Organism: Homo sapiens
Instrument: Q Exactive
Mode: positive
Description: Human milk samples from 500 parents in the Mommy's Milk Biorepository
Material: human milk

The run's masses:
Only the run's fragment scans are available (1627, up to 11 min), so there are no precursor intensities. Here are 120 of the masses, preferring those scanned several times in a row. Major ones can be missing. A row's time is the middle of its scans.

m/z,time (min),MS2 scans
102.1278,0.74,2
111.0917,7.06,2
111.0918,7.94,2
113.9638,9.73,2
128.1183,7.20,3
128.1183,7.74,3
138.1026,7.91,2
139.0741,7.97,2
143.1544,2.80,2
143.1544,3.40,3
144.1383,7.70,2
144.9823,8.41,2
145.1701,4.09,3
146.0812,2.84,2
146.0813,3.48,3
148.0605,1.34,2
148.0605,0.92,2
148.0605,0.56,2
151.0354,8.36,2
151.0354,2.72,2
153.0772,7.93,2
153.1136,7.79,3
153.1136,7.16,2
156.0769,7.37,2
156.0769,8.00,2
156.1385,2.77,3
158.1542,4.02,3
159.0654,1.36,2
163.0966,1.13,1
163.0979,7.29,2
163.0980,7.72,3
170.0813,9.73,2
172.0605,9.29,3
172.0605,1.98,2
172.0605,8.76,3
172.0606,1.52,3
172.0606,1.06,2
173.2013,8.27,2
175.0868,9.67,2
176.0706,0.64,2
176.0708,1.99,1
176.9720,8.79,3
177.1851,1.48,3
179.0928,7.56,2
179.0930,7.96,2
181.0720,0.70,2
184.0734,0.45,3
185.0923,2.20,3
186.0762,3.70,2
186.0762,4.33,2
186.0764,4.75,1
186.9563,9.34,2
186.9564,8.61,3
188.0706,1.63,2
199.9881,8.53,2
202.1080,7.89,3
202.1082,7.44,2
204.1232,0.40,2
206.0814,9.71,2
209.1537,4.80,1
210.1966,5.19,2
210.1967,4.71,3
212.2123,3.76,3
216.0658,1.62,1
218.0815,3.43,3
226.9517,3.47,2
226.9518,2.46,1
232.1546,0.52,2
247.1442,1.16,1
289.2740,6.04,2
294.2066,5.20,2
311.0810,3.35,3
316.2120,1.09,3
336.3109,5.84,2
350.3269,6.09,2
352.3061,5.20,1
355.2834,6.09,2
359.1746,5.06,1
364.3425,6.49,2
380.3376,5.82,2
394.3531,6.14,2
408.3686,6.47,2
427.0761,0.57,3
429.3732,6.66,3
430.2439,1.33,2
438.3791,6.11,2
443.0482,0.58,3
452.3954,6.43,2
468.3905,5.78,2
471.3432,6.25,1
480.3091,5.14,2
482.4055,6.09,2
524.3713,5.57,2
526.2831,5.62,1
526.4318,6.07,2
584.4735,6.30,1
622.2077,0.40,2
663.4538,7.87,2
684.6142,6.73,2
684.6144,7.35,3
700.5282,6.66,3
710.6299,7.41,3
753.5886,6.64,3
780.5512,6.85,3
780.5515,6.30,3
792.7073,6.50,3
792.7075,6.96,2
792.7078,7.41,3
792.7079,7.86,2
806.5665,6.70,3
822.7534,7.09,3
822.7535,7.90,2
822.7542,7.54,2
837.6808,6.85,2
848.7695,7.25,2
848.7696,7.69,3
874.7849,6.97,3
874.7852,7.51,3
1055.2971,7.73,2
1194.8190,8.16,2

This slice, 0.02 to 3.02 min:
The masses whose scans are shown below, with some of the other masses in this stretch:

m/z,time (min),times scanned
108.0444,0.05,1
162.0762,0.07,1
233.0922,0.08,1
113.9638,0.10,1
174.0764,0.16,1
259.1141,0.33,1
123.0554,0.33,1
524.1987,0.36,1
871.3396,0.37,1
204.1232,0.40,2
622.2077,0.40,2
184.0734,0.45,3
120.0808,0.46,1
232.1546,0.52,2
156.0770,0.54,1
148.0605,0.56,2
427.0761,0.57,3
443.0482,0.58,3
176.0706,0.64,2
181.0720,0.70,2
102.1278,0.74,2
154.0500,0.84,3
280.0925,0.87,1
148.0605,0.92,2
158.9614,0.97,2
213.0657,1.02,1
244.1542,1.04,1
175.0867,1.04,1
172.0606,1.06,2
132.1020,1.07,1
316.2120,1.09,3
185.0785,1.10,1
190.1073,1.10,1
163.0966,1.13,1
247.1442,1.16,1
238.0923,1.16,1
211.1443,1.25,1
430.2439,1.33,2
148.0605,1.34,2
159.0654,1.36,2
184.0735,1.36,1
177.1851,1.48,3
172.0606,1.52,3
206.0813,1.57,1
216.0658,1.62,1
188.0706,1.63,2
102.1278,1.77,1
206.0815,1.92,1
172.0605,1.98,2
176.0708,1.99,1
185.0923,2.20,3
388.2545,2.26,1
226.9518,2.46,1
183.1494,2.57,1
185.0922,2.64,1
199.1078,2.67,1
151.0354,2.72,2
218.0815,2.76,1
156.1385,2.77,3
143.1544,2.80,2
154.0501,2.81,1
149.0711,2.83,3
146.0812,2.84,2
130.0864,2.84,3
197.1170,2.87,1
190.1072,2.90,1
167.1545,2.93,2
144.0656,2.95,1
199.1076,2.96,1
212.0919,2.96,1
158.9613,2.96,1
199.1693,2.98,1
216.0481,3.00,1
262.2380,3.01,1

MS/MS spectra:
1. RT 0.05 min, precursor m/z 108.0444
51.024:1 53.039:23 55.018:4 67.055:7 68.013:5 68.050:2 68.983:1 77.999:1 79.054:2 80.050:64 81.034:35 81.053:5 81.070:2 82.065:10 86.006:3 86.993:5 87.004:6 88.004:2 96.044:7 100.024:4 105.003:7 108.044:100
Ion formula C6H6NO+; adduct and structure open. Confidence 0.99.
Ranked candidates: 3-amino-4-hydroxycyclohexa-2,5-dien-1-one, NC1=CC(=O)C=CC1O as [M+H-H2O]+ (18%) | Pyridine-3-carbaldehyde, O=Cc1cccnc1 as [M+H]+ (5%) | not listed (77%)
Assigned peaks: 53.039 C4H5+ (C2HNO lost) | 55.018 C3H3O+ (C3H3N lost) | 68.013 C3H2NO+ (C3H4 lost) | 80.050 C5H6N+ (CO lost) | 81.034 C5H5O+ (HCN lost) | 108.044 C6H6NO+ precursor

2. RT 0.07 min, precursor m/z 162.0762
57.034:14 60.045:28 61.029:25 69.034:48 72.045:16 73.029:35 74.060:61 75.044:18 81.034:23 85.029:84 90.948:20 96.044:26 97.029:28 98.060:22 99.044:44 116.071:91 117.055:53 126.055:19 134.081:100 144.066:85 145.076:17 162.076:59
Ion formula C6H12NO4+; adduct and structure open. Confidence 1.00.
Assigned peaks: 57.034 C3H5O+ (C3H7NO3 lost) | 60.045 C2H6NO+ (C4H6O3 lost) | 61.029 C2H5O2+ (C4H7NO2 lost) | 69.034 C4H5O+ (C2H7NO3 lost) | 72.045 C3H6NO+ (C3H6O3 lost) | 73.029 C3H5O2+ (C3H7NO2 lost) | 74.060 C3H8NO+ (C3H4O3 lost) | 75.044 C3H7O2+ (C3H5NO2 lost) | 81.034 C5H5O+ | 85.029 C4H5O2+ (C2H7NO2 lost) | 96.044 C5H6NO+ | 97.029 C5H5O2+ | 98.060 C5H8NO+ (CH2O2 + H2O lost) | 99.044 C5H7O2+ (CH5NO2 lost) | 116.071 C5H10NO2+ (CH2O2 lost) | 117.055 C5H9O3+ (CH3NO lost) | 126.055 C6H8NO2+ (2 H2O lost) | 134.081 C5H12NO3+ (CO lost) | 144.066 C6H10NO3+ (H2O lost) | 162.076 C6H12NO4+ precursor

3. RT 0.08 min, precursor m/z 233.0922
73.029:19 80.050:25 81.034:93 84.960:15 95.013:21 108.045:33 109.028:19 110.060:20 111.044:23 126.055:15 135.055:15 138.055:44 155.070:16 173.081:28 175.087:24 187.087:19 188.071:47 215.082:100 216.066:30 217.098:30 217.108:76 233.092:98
Ion formula C12H13N2O3+; adduct and structure open. Confidence 0.97.
Assigned peaks: 73.029 C3H5O2+ (C9H8N2O lost) | 80.050 C5H6N+ (C7H7NO3 lost) | 81.034 C5H5O+ (C7H8N2O2 lost) | 95.013 C5H3O2+ (C7H10N2O lost) | 108.045 C6H6NO+ (C6H7NO2 lost) | 109.028 C6H5O2+ (C6H8N2O lost) | 110.060 C6H8NO+ (C6H5NO2 lost) | 111.044 C6H7O2+ (C6H6N2O lost) | 126.055 C6H8NO2+ (C6H5NO lost) | 135.055 C7H7N2O+ (C5H6O2 lost) | 138.055 C7H8NO2+ (C5H5NO lost) | 155.070 C8H11O3+ (C4H2N2 lost) | 175.087 C10H11N2O+ (C2H2O2 lost) | 187.087 C11H11N2O+ (CH2O2 lost) | 188.071 C11H10NO2+ (CH3NO lost) | 215.082 C12H11N2O2+ (H2O lost) | 216.066 C12H10NO3+ (NH3 lost) | 233.092 C12H13N2O3+ precursor

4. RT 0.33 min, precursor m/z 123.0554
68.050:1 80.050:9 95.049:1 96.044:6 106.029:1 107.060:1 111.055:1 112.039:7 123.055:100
C6H7N2O+; most likely C6H6N2O as [M+H]+. No structure assigned. Confidence 0.95. Likely class: Pyridines and derivatives.
Ranked candidates for C6H6N2O [M+H]+: Nicotinamide, NC(=O)c1cccnc1 (38%) | 2-methanimidoylpyridin-3-ol, N=Cc1ncccc1O (14%) | 4H-pyrrolo[1,2-e][1,2,5]oxadiazine, C1=NOc2cccn2C1 (8%) | 2-(methylideneamino)pyridin-3-ol, C=Nc1ncccc1O (5%) | 6-methanimidoylpyridin-3-ol, N=Cc1ccc(O)cn1 (5%) | not listed (30%)
Assigned peaks: 68.050 C4H6N+ (C2HNO lost) | 80.050 C5H6N+ (HNCO lost) | 96.044 C5H6NO+ (HCN lost) | 106.029 C6H4NO+ (NH3 lost) | 123.055 C6H7N2O+ precursor

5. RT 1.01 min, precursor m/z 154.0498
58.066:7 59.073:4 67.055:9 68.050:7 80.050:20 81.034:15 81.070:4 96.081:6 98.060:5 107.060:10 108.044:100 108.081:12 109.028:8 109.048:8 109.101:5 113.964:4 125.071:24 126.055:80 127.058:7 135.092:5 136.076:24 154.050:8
C7H8NO3+; most likely C7H7NO3 as [M+H]+. No structure assigned. Confidence 0.81.
Assigned peaks: 67.055 C5H7+ (C2HNO3 lost) | 68.050 C4H6N+ (C3H2O3 lost) | 80.050 C5H6N+ (C2H2O3 lost) | 81.034 C5H5O+ (C2H3NO2 lost) | 98.060 C5H8NO+ (C2O2 lost) | 108.044 C6H6NO+ (CH2O2 lost) | 109.028 C6H5O2+ (CH3NO lost) | 126.055 C6H8NO2+ (CO lost) | 154.050 C7H8NO3+ precursor

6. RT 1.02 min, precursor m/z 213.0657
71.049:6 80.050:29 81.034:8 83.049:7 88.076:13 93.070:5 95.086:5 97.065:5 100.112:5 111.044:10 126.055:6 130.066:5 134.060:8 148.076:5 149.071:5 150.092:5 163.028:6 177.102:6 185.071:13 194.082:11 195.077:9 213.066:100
Ion formula C12H9N2O2+; adduct and structure open. A better scan would help confirm this.

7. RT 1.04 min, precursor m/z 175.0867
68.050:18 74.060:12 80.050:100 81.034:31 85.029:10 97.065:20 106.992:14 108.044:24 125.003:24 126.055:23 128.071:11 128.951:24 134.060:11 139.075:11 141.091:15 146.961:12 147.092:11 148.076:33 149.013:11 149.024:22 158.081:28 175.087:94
Best ion formula, uncertain: C10H11N2O+. Confidence 0.81.
Assigned peaks: 68.050 C4H6N+ (C6H5NO lost) | 80.050 C5H6N+ (C5H5NO lost) | 81.034 C5H5O+ (C5H6N2 lost) | 97.065 C6H9O+ (C4H2N2 lost) | 108.044 C6H6NO+ (C4H5N lost) | 134.060 C8H8NO+ (C2H3N lost) | 147.092 C9H11N2+ (CO lost) | 148.076 C9H10NO+ (HCN lost) | 175.087 C10H11N2O+ precursor

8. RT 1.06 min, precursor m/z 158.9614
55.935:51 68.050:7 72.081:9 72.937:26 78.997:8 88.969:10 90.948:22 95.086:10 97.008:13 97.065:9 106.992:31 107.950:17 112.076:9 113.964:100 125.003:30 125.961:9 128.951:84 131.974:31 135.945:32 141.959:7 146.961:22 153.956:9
Reads as salt cluster ion. Confidence 0.80.

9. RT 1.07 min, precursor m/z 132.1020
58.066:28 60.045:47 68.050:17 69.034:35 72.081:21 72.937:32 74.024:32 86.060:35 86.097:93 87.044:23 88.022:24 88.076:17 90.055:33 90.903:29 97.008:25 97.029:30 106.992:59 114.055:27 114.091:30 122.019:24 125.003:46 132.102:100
C6H14NO2+; most likely C6H13NO2 as [M+H]+. No structure assigned. Confidence 0.81.
Assigned peaks: 58.066 C3H8N+ (C3H6O2 lost) | 60.045 C2H6NO+ (C4H8O lost) | 68.050 C4H6N+ | 69.034 C4H5O+ | 72.081 C4H10N+ (C2H4O2 lost) | 74.024 C2H4NO2+ (C4H10 lost) | 86.060 C4H8NO+ (C2H6O lost) | 86.097 C5H12N+ (CH2O2 lost) | 87.044 C4H7O2+ (C2H7N lost) | 88.076 C4H10NO+ (C2H4O lost) | 90.055 C3H8NO2+ (C3H6 lost) | 114.091 C6H12NO+ (H2O lost) | 132.102 C6H14NO2+ precursor

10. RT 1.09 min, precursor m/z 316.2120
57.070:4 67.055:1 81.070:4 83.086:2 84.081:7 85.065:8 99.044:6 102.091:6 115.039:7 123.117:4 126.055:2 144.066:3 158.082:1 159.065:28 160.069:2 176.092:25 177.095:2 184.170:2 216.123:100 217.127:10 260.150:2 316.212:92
Tentatively COC(=O)CCC(=O)OCCN1C(C)(C)CC(O)CC1(C)C (C16H29NO5, [M+H]+). Confidence 0.65.
Ranked candidates for C16H29NO5 [M+H]+: COC(=O)CCC(=O)OCCN1C(C)(C)CC(O)CC1(C)C (65%) | C=C(CC(=O)OC)OOCCN1C(C)(C)CC(O)CC1(C)C (6%) | COC(=O)CCC(=O)OCCN1C(C)(C)CCC(O)C1(C)C (3%) | not listed (26%)
Assigned peaks: 57.070 C4H9+ | 81.070 C6H9+ | 84.081 C5H10N+ | 85.065 C5H9O+ | 99.044 C5H7O2+ | 102.091 C5H12NO+ | 115.039 C5H7O3+ | 123.117 C9H15+ (C7H15NO5 lost) | 159.065 C7H11O4+ (C9H19NO lost) | 176.092 C7H14NO4+ (C9H16O lost) | 216.123 C10H18NO4+ (C6H12O lost) | 316.212 C16H30NO5+ precursor

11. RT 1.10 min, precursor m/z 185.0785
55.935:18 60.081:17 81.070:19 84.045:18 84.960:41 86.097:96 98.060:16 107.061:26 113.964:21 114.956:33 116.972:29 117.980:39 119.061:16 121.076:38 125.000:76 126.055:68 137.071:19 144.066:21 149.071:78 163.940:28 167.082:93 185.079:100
By mass alone: 144.066 C6H10NO3+, 137.071 C7H9N2O+, 126.055 C6H8NO2+, 121.076 C7H9N2+, 119.061 C7H7N2+, 107.061 C6H7N2+.

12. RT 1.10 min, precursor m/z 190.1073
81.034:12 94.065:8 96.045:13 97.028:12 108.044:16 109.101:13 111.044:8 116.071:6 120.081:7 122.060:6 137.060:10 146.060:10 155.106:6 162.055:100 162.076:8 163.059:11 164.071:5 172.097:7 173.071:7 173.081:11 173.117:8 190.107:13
Ion formula C8H16NO4+; adduct and structure open. A better scan would help confirm this.

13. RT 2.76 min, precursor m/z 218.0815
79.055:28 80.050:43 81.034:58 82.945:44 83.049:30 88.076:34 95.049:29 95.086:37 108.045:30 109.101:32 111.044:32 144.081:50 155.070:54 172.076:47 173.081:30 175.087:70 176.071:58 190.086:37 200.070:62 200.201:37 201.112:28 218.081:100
Best ion formula, uncertain: C12H12NO3+. Confidence 0.73.
Assigned peaks: 79.055 C6H7+ (C6H5NO3 lost) | 80.050 C5H6N+ (C7H6O3 lost) | 81.034 C5H5O+ (C7H7NO2 lost) | 83.049 C5H7O+ (C7H5NO2 lost) | 95.049 C6H7O+ (C6H5NO2 lost) | 108.045 C6H6NO+ (C6H6O2 lost) | 111.044 C6H7O2+ (C6H5NO lost) | 144.081 C10H10N+ (C2H2O3 lost) | 172.076 C11H10NO+ (CH2O2 lost) | 176.071 C10H10NO2+ (C2H2O lost) | 190.086 C11H12NO2+ (CO lost) | 200.070 C12H10NO2+ (H2O lost) | 218.081 C12H12NO3+ precursor

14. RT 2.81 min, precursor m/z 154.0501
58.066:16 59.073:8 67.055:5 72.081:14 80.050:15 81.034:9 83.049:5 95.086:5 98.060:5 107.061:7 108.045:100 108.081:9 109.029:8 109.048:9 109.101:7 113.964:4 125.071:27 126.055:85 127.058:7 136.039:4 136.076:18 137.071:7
C7H8NO3+; most likely C7H7NO3 as [M+H]+. No structure assigned. Confidence 0.81.
Assigned peaks: 67.055 C5H7+ (C2HNO3 lost) | 80.050 C5H6N+ (C2H2O3 lost) | 81.034 C5H5O+ (C2H3NO2 lost) | 83.049 C5H7O+ (C2HNO2 lost) | 98.060 C5H8NO+ (C2O2 lost) | 108.045 C6H6NO+ (CH2O2 lost) | 109.029 C6H5O2+ (CH3NO lost) | 126.055 C6H8NO2+ (CO lost)

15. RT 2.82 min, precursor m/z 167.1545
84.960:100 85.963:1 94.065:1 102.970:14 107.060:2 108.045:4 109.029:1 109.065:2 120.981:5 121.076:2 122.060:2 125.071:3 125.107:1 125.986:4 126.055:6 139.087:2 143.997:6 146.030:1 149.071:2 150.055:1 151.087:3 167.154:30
Best ion formula, uncertain: C10H19N2+. The call may need more than this one scan. Some main peaks are unassigned, so the spectrum may be mixed.

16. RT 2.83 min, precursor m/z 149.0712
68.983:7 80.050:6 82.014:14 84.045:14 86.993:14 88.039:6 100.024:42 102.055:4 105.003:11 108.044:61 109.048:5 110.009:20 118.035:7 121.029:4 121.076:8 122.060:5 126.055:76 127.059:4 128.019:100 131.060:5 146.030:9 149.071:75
Best ion formula, uncertain: C8H9N2O+. A better scan would help confirm this. Some main peaks are unassigned, so the spectrum may be mixed.

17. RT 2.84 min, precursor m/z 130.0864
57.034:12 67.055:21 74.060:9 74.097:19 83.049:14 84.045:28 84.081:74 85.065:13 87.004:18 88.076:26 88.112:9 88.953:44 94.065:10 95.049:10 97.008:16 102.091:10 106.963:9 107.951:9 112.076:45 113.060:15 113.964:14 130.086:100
C6H12NO2+; most likely C6H11NO2 as [M+H]+. No structure assigned. Confidence 0.81.
Assigned peaks: 57.034 C3H5O+ (C3H7NO lost) | 67.055 C5H7+ (CH5NO2 lost) | 74.060 C3H8NO+ (C3H4O lost) | 74.097 C4H12N+ (C2O2 lost) | 83.049 C5H7O+ (CH5NO lost) | 84.045 C4H6NO+ (C2H6O lost) | 84.081 C5H10N+ (CH2O2 lost) | 85.065 C5H9O+ (CH3NO lost) | 88.076 C4H10NO+ (C2H2O lost) | 94.065 C6H8N+ (2 H2O lost) | 95.049 C6H7O+ (H2O + NH3 lost) | 102.091 C5H12NO+ (CO lost) | 112.076 C6H10NO+ (H2O lost) | 113.060 C6H9O2+ (NH3 lost) | 130.086 C6H12NO2+ precursor

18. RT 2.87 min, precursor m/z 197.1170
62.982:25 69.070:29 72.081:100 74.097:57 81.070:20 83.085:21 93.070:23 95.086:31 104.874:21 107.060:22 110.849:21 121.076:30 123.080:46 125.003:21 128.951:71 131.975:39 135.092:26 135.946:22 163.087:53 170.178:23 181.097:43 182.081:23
Best ion formula, uncertain: C11H17O3+. A better scan would help confirm this. Some main peaks are unassigned, so the spectrum may be mixed.

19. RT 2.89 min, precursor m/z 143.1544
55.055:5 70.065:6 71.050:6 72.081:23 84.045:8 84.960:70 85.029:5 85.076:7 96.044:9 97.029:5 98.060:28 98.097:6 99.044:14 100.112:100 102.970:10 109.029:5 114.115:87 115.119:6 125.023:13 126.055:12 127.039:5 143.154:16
C8H19N2+; most likely C8H18N2 as [M+H]+. No structure assigned. Confidence 0.81.
Assigned peaks: 55.055 C4H7+ (C4H12N2 lost) | 70.065 C4H8N+ (C4H11N lost) | 72.081 C4H10N+ (C4H9N lost) | 85.076 C4H9N2+ (C4H10 lost) | 98.097 C6H12N+ (C2H7N lost) | 100.112 C6H14N+ (C2H5N lost) | 143.154 C8H19N2+ precursor

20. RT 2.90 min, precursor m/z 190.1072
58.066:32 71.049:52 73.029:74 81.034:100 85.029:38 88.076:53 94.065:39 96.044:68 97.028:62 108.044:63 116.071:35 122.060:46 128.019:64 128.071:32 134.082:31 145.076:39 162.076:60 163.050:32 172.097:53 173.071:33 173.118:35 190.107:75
Precursor loses H2O to 172.097, C2H4 to 162.076, C5H8O4 to 58.066. Ranked ion formulas (unconfirmed): C8H16NO4+ 0.78. If right, neutral C8H15NO4, [M+H]+. If C8H16NO4+: fragment formulas: 172.097 C8H14NO3+, 162.076 C6H12NO4+, 134.082 C5H12NO3+, 128.071 C6H10NO2+, 122.060 C7H8NO+, 116.071 C5H10NO2+, 108.044 C6H6NO+, 97.028 C5H5O2+, 96.044 C5H6NO+, 94.065 C6H8N+, 88.076 C4H10NO+, 85.029 C4H5O2+, 81.034 C5H5O+, 73.029 C3H5O2+, 71.049 C4H7O+, 58.066 C3H8N+.

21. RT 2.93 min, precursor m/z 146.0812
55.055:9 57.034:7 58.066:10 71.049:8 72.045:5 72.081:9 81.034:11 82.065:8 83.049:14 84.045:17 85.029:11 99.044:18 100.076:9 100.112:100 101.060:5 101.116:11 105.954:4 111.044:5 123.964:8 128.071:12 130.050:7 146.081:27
Ion formula C6H12NO3+; adduct and structure open.

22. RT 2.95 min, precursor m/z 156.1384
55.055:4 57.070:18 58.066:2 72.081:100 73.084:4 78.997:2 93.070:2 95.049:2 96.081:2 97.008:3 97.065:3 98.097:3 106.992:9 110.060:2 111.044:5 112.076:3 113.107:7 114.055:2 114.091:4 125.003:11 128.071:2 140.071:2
C9H18NO+; most likely C9H17NO as [M+H]+. No structure assigned. Confidence 0.85.
Assigned peaks: 57.070 C4H9+ (C5H9NO lost) | 72.081 C4H10N+ (C5H8O lost) | 114.091 C6H12NO+ (C3H6 lost)

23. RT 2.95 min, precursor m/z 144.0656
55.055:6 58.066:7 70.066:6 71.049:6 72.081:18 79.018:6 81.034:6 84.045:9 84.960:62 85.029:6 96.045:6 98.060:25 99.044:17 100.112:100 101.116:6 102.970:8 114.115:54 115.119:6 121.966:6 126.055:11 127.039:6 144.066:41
Ion formula C6H10NO3+; adduct and structure open. A better scan would help confirm this. Some main peaks are unassigned, so the spectrum may be mixed.

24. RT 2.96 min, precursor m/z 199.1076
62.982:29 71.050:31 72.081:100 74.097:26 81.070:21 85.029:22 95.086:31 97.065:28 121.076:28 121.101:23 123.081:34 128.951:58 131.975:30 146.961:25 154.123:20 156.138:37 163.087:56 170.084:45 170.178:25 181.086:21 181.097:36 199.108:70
C9H15N2O3+; most likely C9H14N2O3 as [M+H]+. No structure assigned. A better scan would help confirm this. Confidence 0.78.
Ranked candidates for C9H14N2O3 [M+H]+: Metharbital, CCC1(CC)C(=O)NC(=O)N(C)C1=O (36%) | not listed (64%)
Assigned peaks: 71.050 C4H7O+ (C5H8N2O2 lost) | 72.081 C4H10N+ (C5H5NO3 lost) | 74.097 C4H12N+ (C5H3NO3 lost) | 81.070 C6H9+ (C3H6N2O3 lost) | 85.029 C4H5O2+ (C5H10N2O lost) | 95.086 C7H11+ (C2H4N2O3 lost) | 97.065 C6H9O+ (C3H6N2O2 lost) | 121.076 C7H9N2+ (C2H6O3 lost) | 123.081 C8H11O+ (CH4N2O2 lost) | 163.087 C9H11N2O+ (2 H2O lost) | 181.097 C9H13N2O2+ (H2O lost) | 199.108 C9H15N2O3+ precursor

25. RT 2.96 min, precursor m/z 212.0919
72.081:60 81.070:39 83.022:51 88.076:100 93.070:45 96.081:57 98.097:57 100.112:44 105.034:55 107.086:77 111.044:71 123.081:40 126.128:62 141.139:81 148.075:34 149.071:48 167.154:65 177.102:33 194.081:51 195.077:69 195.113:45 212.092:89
Precursor loses H2O to 194.081, CH2O2 + H2O to 148.075. By mass alone: 123.081 C8H11O+, 111.044 C6H7O2+, 107.086 C8H11+, 98.097 C6H12N+, 96.081 C6H10N+, 93.070 C7H9+, 88.076 C4H10NO+, 81.070 C6H9+, 72.081 C4H10N+.

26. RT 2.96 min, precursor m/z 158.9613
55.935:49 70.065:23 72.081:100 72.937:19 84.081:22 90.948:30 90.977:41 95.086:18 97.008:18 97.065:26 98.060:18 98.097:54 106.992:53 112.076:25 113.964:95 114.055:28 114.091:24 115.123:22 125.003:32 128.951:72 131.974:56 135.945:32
Reads as salt cluster ion. Confidence 0.80.

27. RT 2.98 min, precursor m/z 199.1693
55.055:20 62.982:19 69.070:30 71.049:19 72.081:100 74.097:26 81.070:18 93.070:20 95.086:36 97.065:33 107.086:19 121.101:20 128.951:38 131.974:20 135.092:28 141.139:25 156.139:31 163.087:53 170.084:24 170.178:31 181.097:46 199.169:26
C12H23O2+; most likely C12H22O2 as [M+H]+. No structure assigned.

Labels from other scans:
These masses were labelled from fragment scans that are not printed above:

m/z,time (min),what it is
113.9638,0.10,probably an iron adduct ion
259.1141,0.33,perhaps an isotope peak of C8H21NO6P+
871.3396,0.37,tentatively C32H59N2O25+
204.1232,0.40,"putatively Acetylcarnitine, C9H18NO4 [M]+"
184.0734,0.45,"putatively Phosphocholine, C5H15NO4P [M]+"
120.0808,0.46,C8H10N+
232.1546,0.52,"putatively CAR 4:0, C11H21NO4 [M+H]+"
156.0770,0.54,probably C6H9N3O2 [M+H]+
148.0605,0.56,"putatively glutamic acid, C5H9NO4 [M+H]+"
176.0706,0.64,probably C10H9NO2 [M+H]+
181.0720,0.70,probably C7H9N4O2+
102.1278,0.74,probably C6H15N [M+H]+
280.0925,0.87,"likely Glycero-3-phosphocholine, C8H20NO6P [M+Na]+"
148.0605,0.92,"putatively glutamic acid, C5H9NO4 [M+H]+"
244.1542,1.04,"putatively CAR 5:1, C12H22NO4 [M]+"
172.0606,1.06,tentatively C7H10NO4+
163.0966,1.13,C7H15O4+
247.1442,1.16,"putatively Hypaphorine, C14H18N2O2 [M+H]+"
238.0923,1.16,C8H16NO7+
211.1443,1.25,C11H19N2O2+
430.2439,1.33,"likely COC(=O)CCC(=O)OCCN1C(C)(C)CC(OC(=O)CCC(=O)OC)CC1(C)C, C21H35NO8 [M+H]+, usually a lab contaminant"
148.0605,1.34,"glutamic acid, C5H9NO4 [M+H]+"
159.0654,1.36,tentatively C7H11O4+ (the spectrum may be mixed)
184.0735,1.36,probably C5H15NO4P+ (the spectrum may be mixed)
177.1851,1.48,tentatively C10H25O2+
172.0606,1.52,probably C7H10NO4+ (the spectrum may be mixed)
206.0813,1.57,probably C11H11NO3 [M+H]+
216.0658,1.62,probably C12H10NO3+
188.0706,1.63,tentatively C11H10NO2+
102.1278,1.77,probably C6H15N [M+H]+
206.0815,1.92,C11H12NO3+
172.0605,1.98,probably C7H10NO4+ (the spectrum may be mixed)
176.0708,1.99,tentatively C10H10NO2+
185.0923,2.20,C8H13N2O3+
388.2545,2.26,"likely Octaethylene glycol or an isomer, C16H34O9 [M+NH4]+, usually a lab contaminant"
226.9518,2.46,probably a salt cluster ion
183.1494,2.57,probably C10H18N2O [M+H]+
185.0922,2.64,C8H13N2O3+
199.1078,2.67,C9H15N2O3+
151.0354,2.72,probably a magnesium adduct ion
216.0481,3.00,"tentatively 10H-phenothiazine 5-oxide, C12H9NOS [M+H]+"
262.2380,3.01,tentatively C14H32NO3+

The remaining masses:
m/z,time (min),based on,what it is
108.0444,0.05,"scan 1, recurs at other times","C6H6NO+ (perhaps background, or a peak's tail)"
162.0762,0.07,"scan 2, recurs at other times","C6H12NO4+ (perhaps background, or a peak's tail)"
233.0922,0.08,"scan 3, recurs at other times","C12H13N2O3+ (perhaps background, or a peak's tail)"
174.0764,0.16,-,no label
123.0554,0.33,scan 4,probably C6H6N2O [M+H]+
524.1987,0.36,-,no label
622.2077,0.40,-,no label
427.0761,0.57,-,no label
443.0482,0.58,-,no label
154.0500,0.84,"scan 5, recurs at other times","probably C7H7NO3 [M+H]+ (perhaps background, or a peak's tail)"
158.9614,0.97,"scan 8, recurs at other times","probably a salt cluster ion (perhaps background, or a peak's tail)"
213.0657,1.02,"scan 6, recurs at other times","probably C12H9N2O2+ (perhaps background, or a peak's tail)"
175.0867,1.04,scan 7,tentatively C10H11N2O+
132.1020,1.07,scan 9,probably C6H13NO2 [M+H]+
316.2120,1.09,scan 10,"tentatively COC(=O)CCC(=O)OCCN1C(C)(C)CC(O)CC1(C)C, C16H29NO5 [M+H]+, usually a lab contaminant"
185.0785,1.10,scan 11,no label
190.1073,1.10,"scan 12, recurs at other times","probably C8H16NO4+ (perhaps background, or a peak's tail)"
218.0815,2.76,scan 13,tentatively C12H12NO3+
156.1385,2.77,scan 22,probably C9H17NO [M+H]+
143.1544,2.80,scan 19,probably C8H18N2 [M+H]+
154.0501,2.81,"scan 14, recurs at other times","probably C7H7NO3 [M+H]+ (perhaps background, or a peak's tail)"
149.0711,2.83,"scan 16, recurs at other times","tentatively C8H9N2O+ (the spectrum may be mixed) (perhaps background, or a peak's tail)"
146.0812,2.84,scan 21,probably C6H12NO3+
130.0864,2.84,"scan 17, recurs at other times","probably C6H11NO2 [M+H]+ (perhaps background, or a peak's tail)"
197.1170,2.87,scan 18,tentatively C11H17O3+ (the spectrum may be mixed)
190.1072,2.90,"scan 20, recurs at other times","no label (perhaps background, or a peak's tail)"
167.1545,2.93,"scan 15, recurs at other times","tentatively C10H19N2+ (the spectrum may be mixed) (perhaps background, or a peak's tail)"
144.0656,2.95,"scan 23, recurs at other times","probably C6H10NO3+ (the spectrum may be mixed) (perhaps background, or a peak's tail)"
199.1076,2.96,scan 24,probably C9H14N2O3 [M+H]+
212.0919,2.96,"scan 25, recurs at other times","no label (perhaps background, or a peak's tail)"
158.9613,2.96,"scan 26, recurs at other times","probably a salt cluster ion (perhaps background, or a peak's tail)"
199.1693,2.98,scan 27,probably C12H22O2 [M+H]+